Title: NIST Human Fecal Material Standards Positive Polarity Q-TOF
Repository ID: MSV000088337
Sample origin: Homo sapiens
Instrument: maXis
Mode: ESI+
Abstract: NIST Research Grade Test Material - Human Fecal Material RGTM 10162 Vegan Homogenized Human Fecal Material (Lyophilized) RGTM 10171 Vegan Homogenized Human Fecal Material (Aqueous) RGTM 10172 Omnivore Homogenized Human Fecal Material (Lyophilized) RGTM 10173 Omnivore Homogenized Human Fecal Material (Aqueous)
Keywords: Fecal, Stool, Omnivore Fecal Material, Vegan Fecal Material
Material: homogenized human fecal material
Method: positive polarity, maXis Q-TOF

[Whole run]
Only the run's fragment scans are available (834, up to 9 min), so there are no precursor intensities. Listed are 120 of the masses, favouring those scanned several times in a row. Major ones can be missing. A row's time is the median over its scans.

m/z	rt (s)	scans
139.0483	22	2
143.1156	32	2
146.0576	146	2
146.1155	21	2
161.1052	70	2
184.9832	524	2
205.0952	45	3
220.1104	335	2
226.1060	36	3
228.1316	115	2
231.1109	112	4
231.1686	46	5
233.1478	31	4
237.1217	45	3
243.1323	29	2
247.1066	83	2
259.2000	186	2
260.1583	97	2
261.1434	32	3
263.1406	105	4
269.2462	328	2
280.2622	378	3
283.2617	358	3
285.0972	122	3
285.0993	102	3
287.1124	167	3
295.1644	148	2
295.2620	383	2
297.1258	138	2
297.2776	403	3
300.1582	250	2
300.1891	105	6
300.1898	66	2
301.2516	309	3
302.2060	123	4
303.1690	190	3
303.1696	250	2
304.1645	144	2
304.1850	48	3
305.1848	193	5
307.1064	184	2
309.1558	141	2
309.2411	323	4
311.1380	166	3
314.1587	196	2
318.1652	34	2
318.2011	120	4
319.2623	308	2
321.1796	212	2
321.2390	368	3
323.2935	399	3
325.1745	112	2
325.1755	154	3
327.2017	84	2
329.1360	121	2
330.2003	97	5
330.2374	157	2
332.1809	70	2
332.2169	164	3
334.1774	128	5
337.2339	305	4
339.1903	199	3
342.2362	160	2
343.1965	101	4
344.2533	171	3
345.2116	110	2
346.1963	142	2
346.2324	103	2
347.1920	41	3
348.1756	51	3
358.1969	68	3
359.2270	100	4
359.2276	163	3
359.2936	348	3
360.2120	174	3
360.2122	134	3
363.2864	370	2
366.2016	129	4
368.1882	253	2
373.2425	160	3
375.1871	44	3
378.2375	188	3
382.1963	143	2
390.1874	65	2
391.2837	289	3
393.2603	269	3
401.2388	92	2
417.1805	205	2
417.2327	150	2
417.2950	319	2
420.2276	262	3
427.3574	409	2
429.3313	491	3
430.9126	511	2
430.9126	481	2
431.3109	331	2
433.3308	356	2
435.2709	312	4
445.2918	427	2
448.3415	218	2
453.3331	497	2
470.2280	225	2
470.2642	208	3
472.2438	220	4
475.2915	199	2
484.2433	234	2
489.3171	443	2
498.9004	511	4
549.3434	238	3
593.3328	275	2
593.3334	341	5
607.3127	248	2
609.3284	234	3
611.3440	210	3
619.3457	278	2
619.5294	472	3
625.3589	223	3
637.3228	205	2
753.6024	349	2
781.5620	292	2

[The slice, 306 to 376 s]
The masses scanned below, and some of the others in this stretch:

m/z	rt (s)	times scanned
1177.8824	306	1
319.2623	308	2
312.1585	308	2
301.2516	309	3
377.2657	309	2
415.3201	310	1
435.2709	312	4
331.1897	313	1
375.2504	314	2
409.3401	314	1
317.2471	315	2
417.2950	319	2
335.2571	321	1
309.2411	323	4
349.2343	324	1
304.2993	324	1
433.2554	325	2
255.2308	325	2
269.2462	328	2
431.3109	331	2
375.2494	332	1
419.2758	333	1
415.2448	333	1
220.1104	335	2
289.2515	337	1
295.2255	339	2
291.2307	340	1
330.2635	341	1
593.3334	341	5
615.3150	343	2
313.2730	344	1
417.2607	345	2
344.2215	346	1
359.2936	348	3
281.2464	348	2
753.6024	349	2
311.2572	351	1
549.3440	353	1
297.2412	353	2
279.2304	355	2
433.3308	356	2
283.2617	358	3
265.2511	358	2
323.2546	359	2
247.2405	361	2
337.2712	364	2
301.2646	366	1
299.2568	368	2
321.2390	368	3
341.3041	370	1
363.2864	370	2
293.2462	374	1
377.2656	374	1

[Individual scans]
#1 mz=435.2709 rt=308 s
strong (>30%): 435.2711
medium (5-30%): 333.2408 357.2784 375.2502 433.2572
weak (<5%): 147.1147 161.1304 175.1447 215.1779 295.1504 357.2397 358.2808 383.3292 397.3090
Ion formula probably C25H39O6+. A better scan would help confirm this.
Assigned peaks: 147.1147 C11H15+; 161.1304 C12H17+; 215.1779 C16H23+; 295.1504 C16H23O5+; 333.2408 C21H33O3+; 357.2397 C23H33O3+ loss of C2H6O3; 375.2502 C23H35O4+ loss of C2H4O2; 435.2711 C25H39O6+ precursor

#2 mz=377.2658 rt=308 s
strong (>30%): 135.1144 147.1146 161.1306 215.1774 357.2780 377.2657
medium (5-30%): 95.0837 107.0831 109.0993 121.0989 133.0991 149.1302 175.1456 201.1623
Ion formula probably C23H37O4+.
Assigned peaks: 95.0837 C7H11+; 107.0831 C8H11+; 109.0993 C8H13+; 121.0989 C9H13+; 133.0991 C10H13+; 135.1144 C10H15+; 147.1146 C11H15+; 149.1302 C11H17+; 161.1306 C12H17+; 175.1456 C13H19+; 201.1623 C15H21+; 215.1774 C16H23+; 377.2657 C23H37O4+ precursor

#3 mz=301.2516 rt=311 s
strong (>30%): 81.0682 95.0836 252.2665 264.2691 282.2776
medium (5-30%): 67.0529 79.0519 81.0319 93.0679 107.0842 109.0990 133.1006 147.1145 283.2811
Ion formula probably C21H33O+. Some main peaks are unassigned, so the spectrum may be mixed.

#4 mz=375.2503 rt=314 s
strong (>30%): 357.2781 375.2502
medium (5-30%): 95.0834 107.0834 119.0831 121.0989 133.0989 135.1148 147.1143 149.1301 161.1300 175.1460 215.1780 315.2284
Ion formula probably C23H35O4+.
Assigned peaks: 95.0834 C7H11+; 107.0834 C8H11+; 119.0831 C9H11+; 121.0989 C9H13+; 133.0989 C10H13+; 135.1148 C10H15+; 147.1143 C11H15+; 149.1301 C11H17+; 161.1300 C12H17+; 175.1460 C13H19+; 215.1780 C16H23+; 315.2284 C21H31O2+ loss of C2H4O2; 375.2502 C23H35O4+ precursor

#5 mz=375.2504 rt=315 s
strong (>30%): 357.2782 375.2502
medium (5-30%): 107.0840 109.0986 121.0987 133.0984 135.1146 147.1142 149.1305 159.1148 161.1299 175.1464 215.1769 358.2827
Ion formula probably C23H35O4+.
Assigned peaks: 107.0840 C8H11+; 109.0986 C8H13+; 121.0987 C9H13+; 133.0984 C10H13+; 135.1146 C10H15+; 147.1142 C11H15+; 149.1305 C11H17+; 159.1148 C12H15+; 161.1299 C12H17+; 175.1464 C13H19+; 215.1769 C16H23+; 375.2502 C23H35O4+ precursor

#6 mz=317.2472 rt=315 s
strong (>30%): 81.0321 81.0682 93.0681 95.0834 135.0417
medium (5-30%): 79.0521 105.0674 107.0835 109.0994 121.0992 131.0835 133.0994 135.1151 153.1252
The ion is C21H33O2+. A better scan would help confirm this.
Assigned peaks: 79.0521 C6H7+; 81.0321 C5H5O+; 81.0682 C6H9+; 93.0681 C7H9+; 95.0834 C7H11+; 105.0674 C8H9+; 107.0835 C8H11+; 109.0994 C8H13+; 121.0992 C9H13+; 131.0835 C10H11+; 133.0994 C10H13+; 135.0417 C8H7O2+; 135.1151 C10H15+; 153.1252 C10H17O+

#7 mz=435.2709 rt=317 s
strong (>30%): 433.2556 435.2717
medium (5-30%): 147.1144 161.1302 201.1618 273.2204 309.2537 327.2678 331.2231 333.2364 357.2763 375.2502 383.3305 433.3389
Ion formula probably C25H39O6+. A better scan would help confirm this.
Assigned peaks: 147.1144 C11H15+; 161.1302 C12H17+; 201.1618 C15H21+; 273.2204 C19H29O+; 309.2537 C23H33+; 331.2231 C21H31O3+; 333.2364 C21H33O3+; 357.2763 C24H37O2+ loss of CH2O4; 375.2502 C23H35O4+ loss of C2H4O2; 435.2717 C25H39O6+ precursor

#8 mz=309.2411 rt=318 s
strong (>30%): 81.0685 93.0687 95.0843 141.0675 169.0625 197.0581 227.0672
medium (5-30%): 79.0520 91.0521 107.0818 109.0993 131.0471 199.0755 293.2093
The ion is C19H33O3+. A better scan would help confirm this.
Assigned peaks: 81.0685 C6H9+; 91.0521 C7H7+; 93.0687 C7H9+; 95.0843 C7H11+; 109.0993 C8H13+; 131.0471 C9H7O+; 141.0675 C11H9+; 293.2093 C18H29O3+ loss of CH4
Candidates for C19H34O4 [M+H-H2O]+, with the chance of each: Avocadyne Acetate, C#CCCCCCCCCCCCC(O)CC(O)COC(C)=O 0.10; something else 0.90

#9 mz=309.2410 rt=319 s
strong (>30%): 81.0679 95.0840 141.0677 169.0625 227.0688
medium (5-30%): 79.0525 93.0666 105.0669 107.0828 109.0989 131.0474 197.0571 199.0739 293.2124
The ion is C19H33O3+. A better scan would help confirm this.
Assigned peaks: 79.0525 C6H7+; 81.0679 C6H9+; 95.0840 C7H11+; 109.0989 C8H13+; 131.0474 C9H7O+; 141.0677 C11H9+
Candidates for C19H34O4 [M+H-H2O]+, with the chance of each: Avocadyne Acetate, C#CCCCCCCCCCCCC(O)CC(O)COC(C)=O 0.10; something else 0.90

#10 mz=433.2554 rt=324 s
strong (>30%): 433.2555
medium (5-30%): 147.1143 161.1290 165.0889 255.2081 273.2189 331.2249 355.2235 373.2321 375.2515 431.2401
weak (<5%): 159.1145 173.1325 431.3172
Candidate ion formulas, none certain: C25H37O6+, score 0.40. Precursor loses C2H4O2 to 373.2321.

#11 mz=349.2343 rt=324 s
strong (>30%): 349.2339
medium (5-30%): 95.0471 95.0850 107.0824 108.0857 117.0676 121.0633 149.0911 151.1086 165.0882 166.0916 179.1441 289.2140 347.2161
Ion formula probably C21H33O4+.

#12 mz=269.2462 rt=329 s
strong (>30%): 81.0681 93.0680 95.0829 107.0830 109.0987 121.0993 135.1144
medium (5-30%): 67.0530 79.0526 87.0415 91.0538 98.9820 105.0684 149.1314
The ion is C17H33O2+.
Assigned peaks: 67.0530 C5H7+; 79.0526 C6H7+; 81.0681 C6H9+; 91.0538 C7H7+; 93.0680 C7H9+; 105.0684 C8H9+; 109.0987 C8H13+; 121.0993 C9H13+; 135.1144 C10H15+

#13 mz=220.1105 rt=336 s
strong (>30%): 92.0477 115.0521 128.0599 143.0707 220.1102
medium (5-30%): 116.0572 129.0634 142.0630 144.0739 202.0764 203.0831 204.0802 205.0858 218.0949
Likely N-phenyl-2H-naphthalen-1-imine, C1=Cc2ccccc2C(=Nc2ccccc2)C1 (C16H13N, [M+H]+). Class: Naphthalenes.
Assigned peaks: 92.0477 C6H6N+; 115.0521 C9H7+; 142.0630 C10H8N+ (*N=C1CC=Cc2ccccc21); 203.0831 C16H11+ loss of NH3; 220.1102 C16H14N+ precursor
Candidates for C16H13N [M+H]+, with the chance of each: N-phenyl-2H-naphthalen-1-imine, C1=Cc2ccccc2C(=Nc2ccccc2)C1 0.72; N-phenyl-1H-naphthalen-2-imine, C1=Cc2ccccc2CC1=Nc1ccccc1 0.06; something else 0.22

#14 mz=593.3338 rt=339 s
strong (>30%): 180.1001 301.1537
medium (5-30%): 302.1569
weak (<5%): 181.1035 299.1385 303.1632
Tentatively Urobilinogen, CCC1=C(C)C(Cc2[nH]c(Cc3[nH]c(CC4NC(=O)C(C)=C4CC)c(C)c3CCC(=O)O)c(CCC(=O)O)c2C)NC1=O (C33H44N4O6, [M+H]+). Class: Tetrapyrroles and derivatives. A better scan would help confirm this.
Assigned peaks: 180.1001 C10H14NO2+; 299.1385 C22H19O+
Candidates for C33H44N4O6 [M+H]+, with the chance of each: Urobilinogen, CCC1=C(C)C(Cc2[nH]c(Cc3[nH]c(CC4NC(=O)C(C)=C4CC)c(C)c3CCC(=O)O)c(CCC(=O)O)c2C)NC1=O 0.53; something else 0.47

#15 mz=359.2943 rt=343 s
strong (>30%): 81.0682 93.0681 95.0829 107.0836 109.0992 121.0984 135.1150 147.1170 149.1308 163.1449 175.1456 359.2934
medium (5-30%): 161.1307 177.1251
Tentatively Lithocholic acid, CC(CCC(=O)O)C1CCC2C3CCC4CC(O)CCC4(C)C3CCC12C (C24H40O3, [M+H-H2O]+). Class: Steroids and steroid derivatives.
Assigned peaks: 81.0682 C6H9+; 93.0681 C7H9+; 107.0836 C8H11+; 109.0992 C8H13+; 135.1150 C10H15+; 149.1308 C11H17+; 161.1307 C12H17+; 175.1456 C13H19+; 177.1251 C12H17O+; 359.2934 C24H39O2+ precursor
Candidates for C24H40O3 [M+H-H2O]+, with the chance of each: Lithocholic acid, CC(CCC(=O)O)C1CCC2C3CCC4CC(O)CCC4(C)C3CCC12C 0.59; CC(CCC(=O)O)C1CCC2C3CCC4CCCC(O)C4(C)C3CCC12C 0.04; 7alpha-Hydroxy-5beta-cholan-24-oic Acid, CC(CCC(=O)O)C1CCC2C3C(O)CC4CCCCC4(C)C3CCC12C 0.03; something else 0.34

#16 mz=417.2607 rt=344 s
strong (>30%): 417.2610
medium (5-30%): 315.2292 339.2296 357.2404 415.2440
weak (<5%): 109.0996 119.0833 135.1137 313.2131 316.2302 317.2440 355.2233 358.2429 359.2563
Candidate ion formulas, none certain: C23H38NaO5+, score 0.11. By mass alone: 109.0996 C8H13+.

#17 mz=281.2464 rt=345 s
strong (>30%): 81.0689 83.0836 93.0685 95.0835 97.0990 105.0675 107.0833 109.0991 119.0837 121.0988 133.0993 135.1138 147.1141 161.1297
The ion is C18H33O2+. Class: Fatty Acyls.
Assigned peaks: 81.0689 C6H9+; 83.0836 C6H11+; 93.0685 C7H9+; 95.0835 C7H11+; 97.0990 C7H13+; 105.0675 C8H9+; 107.0833 C8H11+; 109.0991 C8H13+; 119.0837 C9H11+; 121.0988 C9H13+; 133.0993 C10H13+; 147.1141 C11H15+

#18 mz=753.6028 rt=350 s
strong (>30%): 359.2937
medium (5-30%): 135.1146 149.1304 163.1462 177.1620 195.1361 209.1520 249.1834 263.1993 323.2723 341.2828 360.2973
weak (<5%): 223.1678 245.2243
Elutes with scan 15, and the two masses fit one molecule, C24H40O3, as [M+H-H2O]+ there and [2M+H]+ here. The ion is then C48H81O6+.

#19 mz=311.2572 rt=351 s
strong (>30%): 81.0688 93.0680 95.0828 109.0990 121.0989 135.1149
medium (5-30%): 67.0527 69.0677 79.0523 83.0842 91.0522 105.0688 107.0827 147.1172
The ion is C19H35O3+. Class: Fatty Acyls.
Assigned peaks: 67.0527 C5H7+; 79.0523 C6H7+; 81.0688 C6H9+; 83.0842 C6H11+; 91.0522 C7H7+; 93.0680 C7H9+; 105.0688 C8H9+; 109.0990 C8H13+; 121.0989 C9H13+; 135.1149 C10H15+

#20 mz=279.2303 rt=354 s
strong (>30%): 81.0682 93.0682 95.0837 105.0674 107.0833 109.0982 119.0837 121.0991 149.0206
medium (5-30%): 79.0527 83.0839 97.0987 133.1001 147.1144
The ion is C18H31O2+. Class: Fatty Acyls.
Assigned peaks: 79.0527 C6H7+; 81.0682 C6H9+; 83.0839 C6H11+; 93.0682 C7H9+; 95.0837 C7H11+; 105.0674 C8H9+; 107.0833 C8H11+; 119.0837 C9H11+; 121.0991 C9H13+; 133.1001 C10H13+; 147.1144 C11H15+

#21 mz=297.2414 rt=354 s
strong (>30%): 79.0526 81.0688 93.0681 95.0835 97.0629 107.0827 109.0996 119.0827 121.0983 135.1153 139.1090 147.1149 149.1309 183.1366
The ion is C18H33O3+.
Assigned peaks: 79.0526 C6H7+; 81.0688 C6H9+; 93.0681 C7H9+; 95.0835 C7H11+; 97.0629 C6H9O+; 109.0996 C8H13+; 135.1153 C10H15+; 139.1090 C9H15O+; 147.1149 C11H15+; 149.1309 C11H17+; 183.1366 C11H19O2+

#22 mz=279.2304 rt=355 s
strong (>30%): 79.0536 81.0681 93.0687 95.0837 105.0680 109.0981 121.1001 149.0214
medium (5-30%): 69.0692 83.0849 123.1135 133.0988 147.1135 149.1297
The ion is C18H31O2+. Class: Fatty Acyls.
Assigned peaks: 69.0692 C5H9+; 79.0536 C6H7+; 81.0681 C6H9+; 83.0849 C6H11+; 93.0687 C7H9+; 95.0837 C7H11+; 105.0680 C8H9+; 121.1001 C9H13+; 133.0988 C10H13+; 149.1297 C11H17+

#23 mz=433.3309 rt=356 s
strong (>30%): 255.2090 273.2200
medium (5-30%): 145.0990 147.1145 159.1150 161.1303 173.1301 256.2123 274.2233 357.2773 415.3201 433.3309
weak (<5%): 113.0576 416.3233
The ion is C27H45O4+.
Assigned peaks: 113.0576 C6H9O2+; 145.0990 C11H13+; 147.1145 C11H15+; 159.1150 C12H15+; 161.1303 C12H17+; 173.1301 C13H17+; 255.2090 C19H27+; 273.2200 C19H29O+; 357.2773 C24H37O2+ loss of C3H8O2; 433.3309 C27H45O4+ precursor

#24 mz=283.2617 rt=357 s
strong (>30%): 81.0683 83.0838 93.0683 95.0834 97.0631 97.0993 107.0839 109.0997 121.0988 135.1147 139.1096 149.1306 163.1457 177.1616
The ion is C18H35O2+. Class: Fatty Acyls.
Assigned peaks: 81.0683 C6H9+; 83.0838 C6H11+; 93.0683 C7H9+; 95.0834 C7H11+; 97.0631 C6H9O+; 97.0993 C7H13+; 107.0839 C8H11+; 109.0997 C8H13+; 121.0988 C9H13+; 135.1147 C10H15+; 139.1096 C9H15O+; 149.1306 C11H17+

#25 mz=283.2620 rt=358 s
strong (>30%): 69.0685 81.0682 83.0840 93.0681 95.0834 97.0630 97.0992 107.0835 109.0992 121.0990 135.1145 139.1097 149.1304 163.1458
The ion is C18H35O2+. Class: Fatty Acyls.
Assigned peaks: 69.0685 C5H9+; 81.0682 C6H9+; 83.0840 C6H11+; 93.0681 C7H9+; 95.0834 C7H11+; 97.0630 C6H9O+; 97.0992 C7H13+; 107.0835 C8H11+; 109.0992 C8H13+; 121.0990 C9H13+; 135.1145 C10H15+; 139.1097 C9H15O+; 149.1304 C11H17+

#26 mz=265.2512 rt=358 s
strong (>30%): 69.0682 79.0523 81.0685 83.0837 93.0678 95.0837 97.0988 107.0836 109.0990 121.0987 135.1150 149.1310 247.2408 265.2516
The ion is C18H33O+.
Assigned peaks: 69.0682 C5H9+; 79.0523 C6H7+; 81.0685 C6H9+; 83.0837 C6H11+; 93.0678 C7H9+; 95.0837 C7H11+; 97.0988 C7H13+; 107.0836 C8H11+; 109.0990 C8H13+; 121.0987 C9H13+; 135.1150 C10H15+; 149.1310 C11H17+; 247.2408 C18H31+ loss of H2O; 265.2516 C18H33O+ precursor

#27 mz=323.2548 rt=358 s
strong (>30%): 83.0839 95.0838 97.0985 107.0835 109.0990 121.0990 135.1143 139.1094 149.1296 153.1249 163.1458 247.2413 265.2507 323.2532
Ion formula probably C18H36NaO3+.
Assigned peaks: 83.0839 C6H11+; 95.0838 C7H11+; 107.0835 C8H11+; 109.0990 C8H13+; 121.0990 C9H13+; 135.1143 C10H15+; 139.1094 C9H15O+; 153.1249 C10H17O+; 163.1458 C12H19+; 265.2507 C18H33O+; 323.2532 C18H36NaO3+ precursor
Candidates for C18H36O3 [M+Na]+, with the chance of each: 18-hydroxyoctadecanoic acid, O=C(O)CCCCCCCCCCCCCCCCCO 0.24; 10(S)-Hydroxyoctadecanoic acid, CCCCCCCCC(O)CCCCCCCCC(=O)O 0.11; 9-hydroxy-octadecanoate, CCCCCCCCCC(O)CCCCCCCC(=O)O 0.04; 11-Hydroxystearic acid, CCCCCCCC(O)CCCCCCCCCC(=O)O 0.04; something else 0.57

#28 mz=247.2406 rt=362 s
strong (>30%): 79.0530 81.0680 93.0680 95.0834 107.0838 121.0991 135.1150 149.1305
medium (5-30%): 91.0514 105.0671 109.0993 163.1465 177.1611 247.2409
The ion is C18H31+.
Assigned peaks: 79.0530 C6H7+; 81.0680 C6H9+; 93.0680 C7H9+; 95.0834 C7H11+; 107.0838 C8H11+; 109.0993 C8H13+; 121.0991 C9H13+; 135.1150 C10H15+; 149.1305 C11H17+ loss of C7H14; 163.1465 C12H19+ loss of C6H12; 177.1611 C13H21+ loss of C5H10; 247.2409 C18H31+ precursor

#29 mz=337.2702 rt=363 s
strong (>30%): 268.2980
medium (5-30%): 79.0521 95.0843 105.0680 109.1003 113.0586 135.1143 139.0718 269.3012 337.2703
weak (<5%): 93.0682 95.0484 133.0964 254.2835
The ion is C21H37O3+. A better scan would help confirm this. Some main peaks are unassigned, so the spectrum may be mixed.

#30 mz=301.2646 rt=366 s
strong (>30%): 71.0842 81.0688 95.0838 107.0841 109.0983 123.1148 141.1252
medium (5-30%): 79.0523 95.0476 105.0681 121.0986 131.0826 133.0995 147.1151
By mass alone: 107.0841 C8H11+, 81.0688 C6H9+, 71.0842 C5H11+.

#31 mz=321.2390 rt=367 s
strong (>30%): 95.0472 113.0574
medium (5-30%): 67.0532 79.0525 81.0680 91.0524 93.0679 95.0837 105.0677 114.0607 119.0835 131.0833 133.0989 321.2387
Tentatively 10-Oxooctadecanoic acid, CCCCCCCCC(=O)CCCCCCCCC(=O)O (C18H34O3, [M+Na]+). Class: Fatty Acyls. Another ion of the same compound would help confirm this.
Assigned peaks: 67.0532 C5H7+; 79.0525 C6H7+; 81.0680 C6H9+; 91.0524 C7H7+; 93.0679 C7H9+; 95.0472 C6H7O+; 95.0837 C7H11+; 105.0677 C8H9+; 113.0574 C6H9O2+; 119.0835 C9H11+; 131.0833 C10H11+; 133.0989 C10H13+; 321.2387 C18H34NaO3+ precursor

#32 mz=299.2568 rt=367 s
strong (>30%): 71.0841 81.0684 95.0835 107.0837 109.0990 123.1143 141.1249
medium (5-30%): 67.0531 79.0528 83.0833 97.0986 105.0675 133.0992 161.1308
Elutes with scan 31, and together they fit one molecule, C18H34O3, as [M+Na]+ there and [M+H]+ here. Tentatively 10-Oxooctadecanoic acid, CCCCCCCCC(=O)CCCCCCCCC(=O)O (C18H34O3, [M+H]+). Class: Fatty Acyls.
Assigned peaks: 67.0531 C5H7+; 71.0841 C5H11+; 79.0528 C6H7+; 81.0684 C6H9+; 83.0833 C6H11+; 95.0835 C7H11+; 105.0675 C8H9+; 107.0837 C8H11+; 109.0990 C8H13+; 123.1143 C9H15+; 133.0992 C10H13+; 141.1249 C9H17O+; 161.1308 C12H17+
Candidates for C18H34O3 [M+H]+, with the chance of each: 10-Oxooctadecanoic acid, CCCCCCCCC(=O)CCCCCCCCC(=O)O 0.65; something else 0.35

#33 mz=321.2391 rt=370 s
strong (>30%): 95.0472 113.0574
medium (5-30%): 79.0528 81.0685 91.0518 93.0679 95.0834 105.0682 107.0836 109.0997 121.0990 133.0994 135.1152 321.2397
Tentatively 10-Oxooctadecanoic acid, CCCCCCCCC(=O)CCCCCCCCC(=O)O (C18H34O3, [M+Na]+). Class: Fatty Acyls. Another ion of the same compound would help confirm this.
Assigned peaks: 79.0528 C6H7+; 81.0685 C6H9+; 93.0679 C7H9+; 95.0472 C6H7O+; 105.0682 C8H9+; 107.0836 C8H11+; 109.0997 C8H13+; 113.0574 C6H9O2+; 121.0990 C9H13+; 133.0994 C10H13+; 135.1152 C10H15+; 321.2397 C18H34NaO3+ precursor

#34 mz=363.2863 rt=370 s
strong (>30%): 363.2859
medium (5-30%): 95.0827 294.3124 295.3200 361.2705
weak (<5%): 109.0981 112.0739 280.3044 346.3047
The ion is C21H40NaO3+. Another ion of the same compound would help confirm this.

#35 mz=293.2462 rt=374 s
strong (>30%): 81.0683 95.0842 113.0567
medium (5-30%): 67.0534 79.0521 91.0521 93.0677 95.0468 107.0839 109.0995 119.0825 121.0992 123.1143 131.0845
A weak lead: FA 18:3 methyl ester, C19H32O2, [M+H]+.
Assigned peaks: 67.0534 C5H7+; 79.0521 C6H7+; 81.0683 C6H9+; 91.0521 C7H7+; 93.0677 C7H9+; 95.0468 C6H7O+; 95.0842 C7H11+; 107.0839 C8H11+; 109.0995 C8H13+; 121.0992 C9H13+; 123.1143 C9H15+; 131.0845 C10H11+

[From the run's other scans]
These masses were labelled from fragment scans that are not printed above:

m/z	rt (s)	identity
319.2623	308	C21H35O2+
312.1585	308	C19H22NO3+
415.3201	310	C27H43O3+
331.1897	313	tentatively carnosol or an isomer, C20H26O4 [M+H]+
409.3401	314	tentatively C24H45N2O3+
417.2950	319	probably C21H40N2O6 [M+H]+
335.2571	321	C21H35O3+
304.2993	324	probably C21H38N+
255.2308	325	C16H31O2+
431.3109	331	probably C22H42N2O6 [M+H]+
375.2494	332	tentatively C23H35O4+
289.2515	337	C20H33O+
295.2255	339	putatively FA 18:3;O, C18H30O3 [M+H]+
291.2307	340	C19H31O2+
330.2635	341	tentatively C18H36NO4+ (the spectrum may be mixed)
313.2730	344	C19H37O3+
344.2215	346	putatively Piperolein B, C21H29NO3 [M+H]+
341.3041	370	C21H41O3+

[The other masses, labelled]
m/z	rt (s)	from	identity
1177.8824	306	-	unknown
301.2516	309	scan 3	tentatively C21H33O+ (the spectrum may be mixed)
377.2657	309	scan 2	tentatively C23H37O4+
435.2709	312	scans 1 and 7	tentatively C25H39O6+
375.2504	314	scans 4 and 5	tentatively C23H35O4+
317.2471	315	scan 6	probably C21H33O2+
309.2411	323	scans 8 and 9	probably C19H33O3+
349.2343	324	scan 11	tentatively C21H33O4+
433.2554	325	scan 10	unknown
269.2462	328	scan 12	C17H33O2+
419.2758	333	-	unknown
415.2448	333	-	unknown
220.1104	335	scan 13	likely N-phenyl-2H-naphthalen-1-imine, C16H13N [M+H]+
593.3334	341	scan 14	tentatively Urobilinogen, C33H44N4O6 [M+H]+
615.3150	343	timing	probably [M+Na]+ of the molecule that gives 593.3334 (tentatively Urobilinogen)
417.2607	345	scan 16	unknown
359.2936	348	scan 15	tentatively Lithocholic acid, C24H40O3 [M+H-H2O]+
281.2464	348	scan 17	C18H33O2+
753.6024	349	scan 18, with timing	probably [2M+H]+ of the molecule that gives 359.2936 (tentatively Lithocholic acid)
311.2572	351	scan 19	C19H35O3+
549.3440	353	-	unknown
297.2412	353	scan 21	C18H33O3+
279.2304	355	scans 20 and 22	C18H31O2+
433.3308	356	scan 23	C27H45O4+
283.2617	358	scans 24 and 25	C18H35O2+
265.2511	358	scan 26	C18H33O+
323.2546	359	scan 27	tentatively C18H36NaO3+
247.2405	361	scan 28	C18H31+
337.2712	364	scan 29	probably C21H37O3+ (the spectrum may be mixed)
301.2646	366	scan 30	unknown
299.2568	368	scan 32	tentatively 10-Oxooctadecanoic acid, C18H34O3 [M+H]+
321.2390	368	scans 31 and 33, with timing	probably [M+Na]+ of the molecule that gives 299.2568 (tentatively 10-Oxooctadecanoic acid)
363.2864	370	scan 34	probably C21H40NaO3+
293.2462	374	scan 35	tentatively FA 18:3 methyl ester, C19H32O2 [M+H]+
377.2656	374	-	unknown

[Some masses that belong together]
- At 341 s, 2 masses probably come from one molecule, tentatively Urobilinogen (C33H44N4O6): 593.3334 [M+H]+ and 615.3150 [M+Na]+.
- At 348 s, 2 masses probably come from one molecule, tentatively Lithocholic acid (C24H40O3): 359.2936 [M+H-H2O]+ and 753.6024 [2M+H]+.
- At 368 s, 2 masses probably come from one molecule, tentatively 10-Oxooctadecanoic acid (C18H34O3): 299.2568 [M+H]+ and 321.2390 [M+Na]+.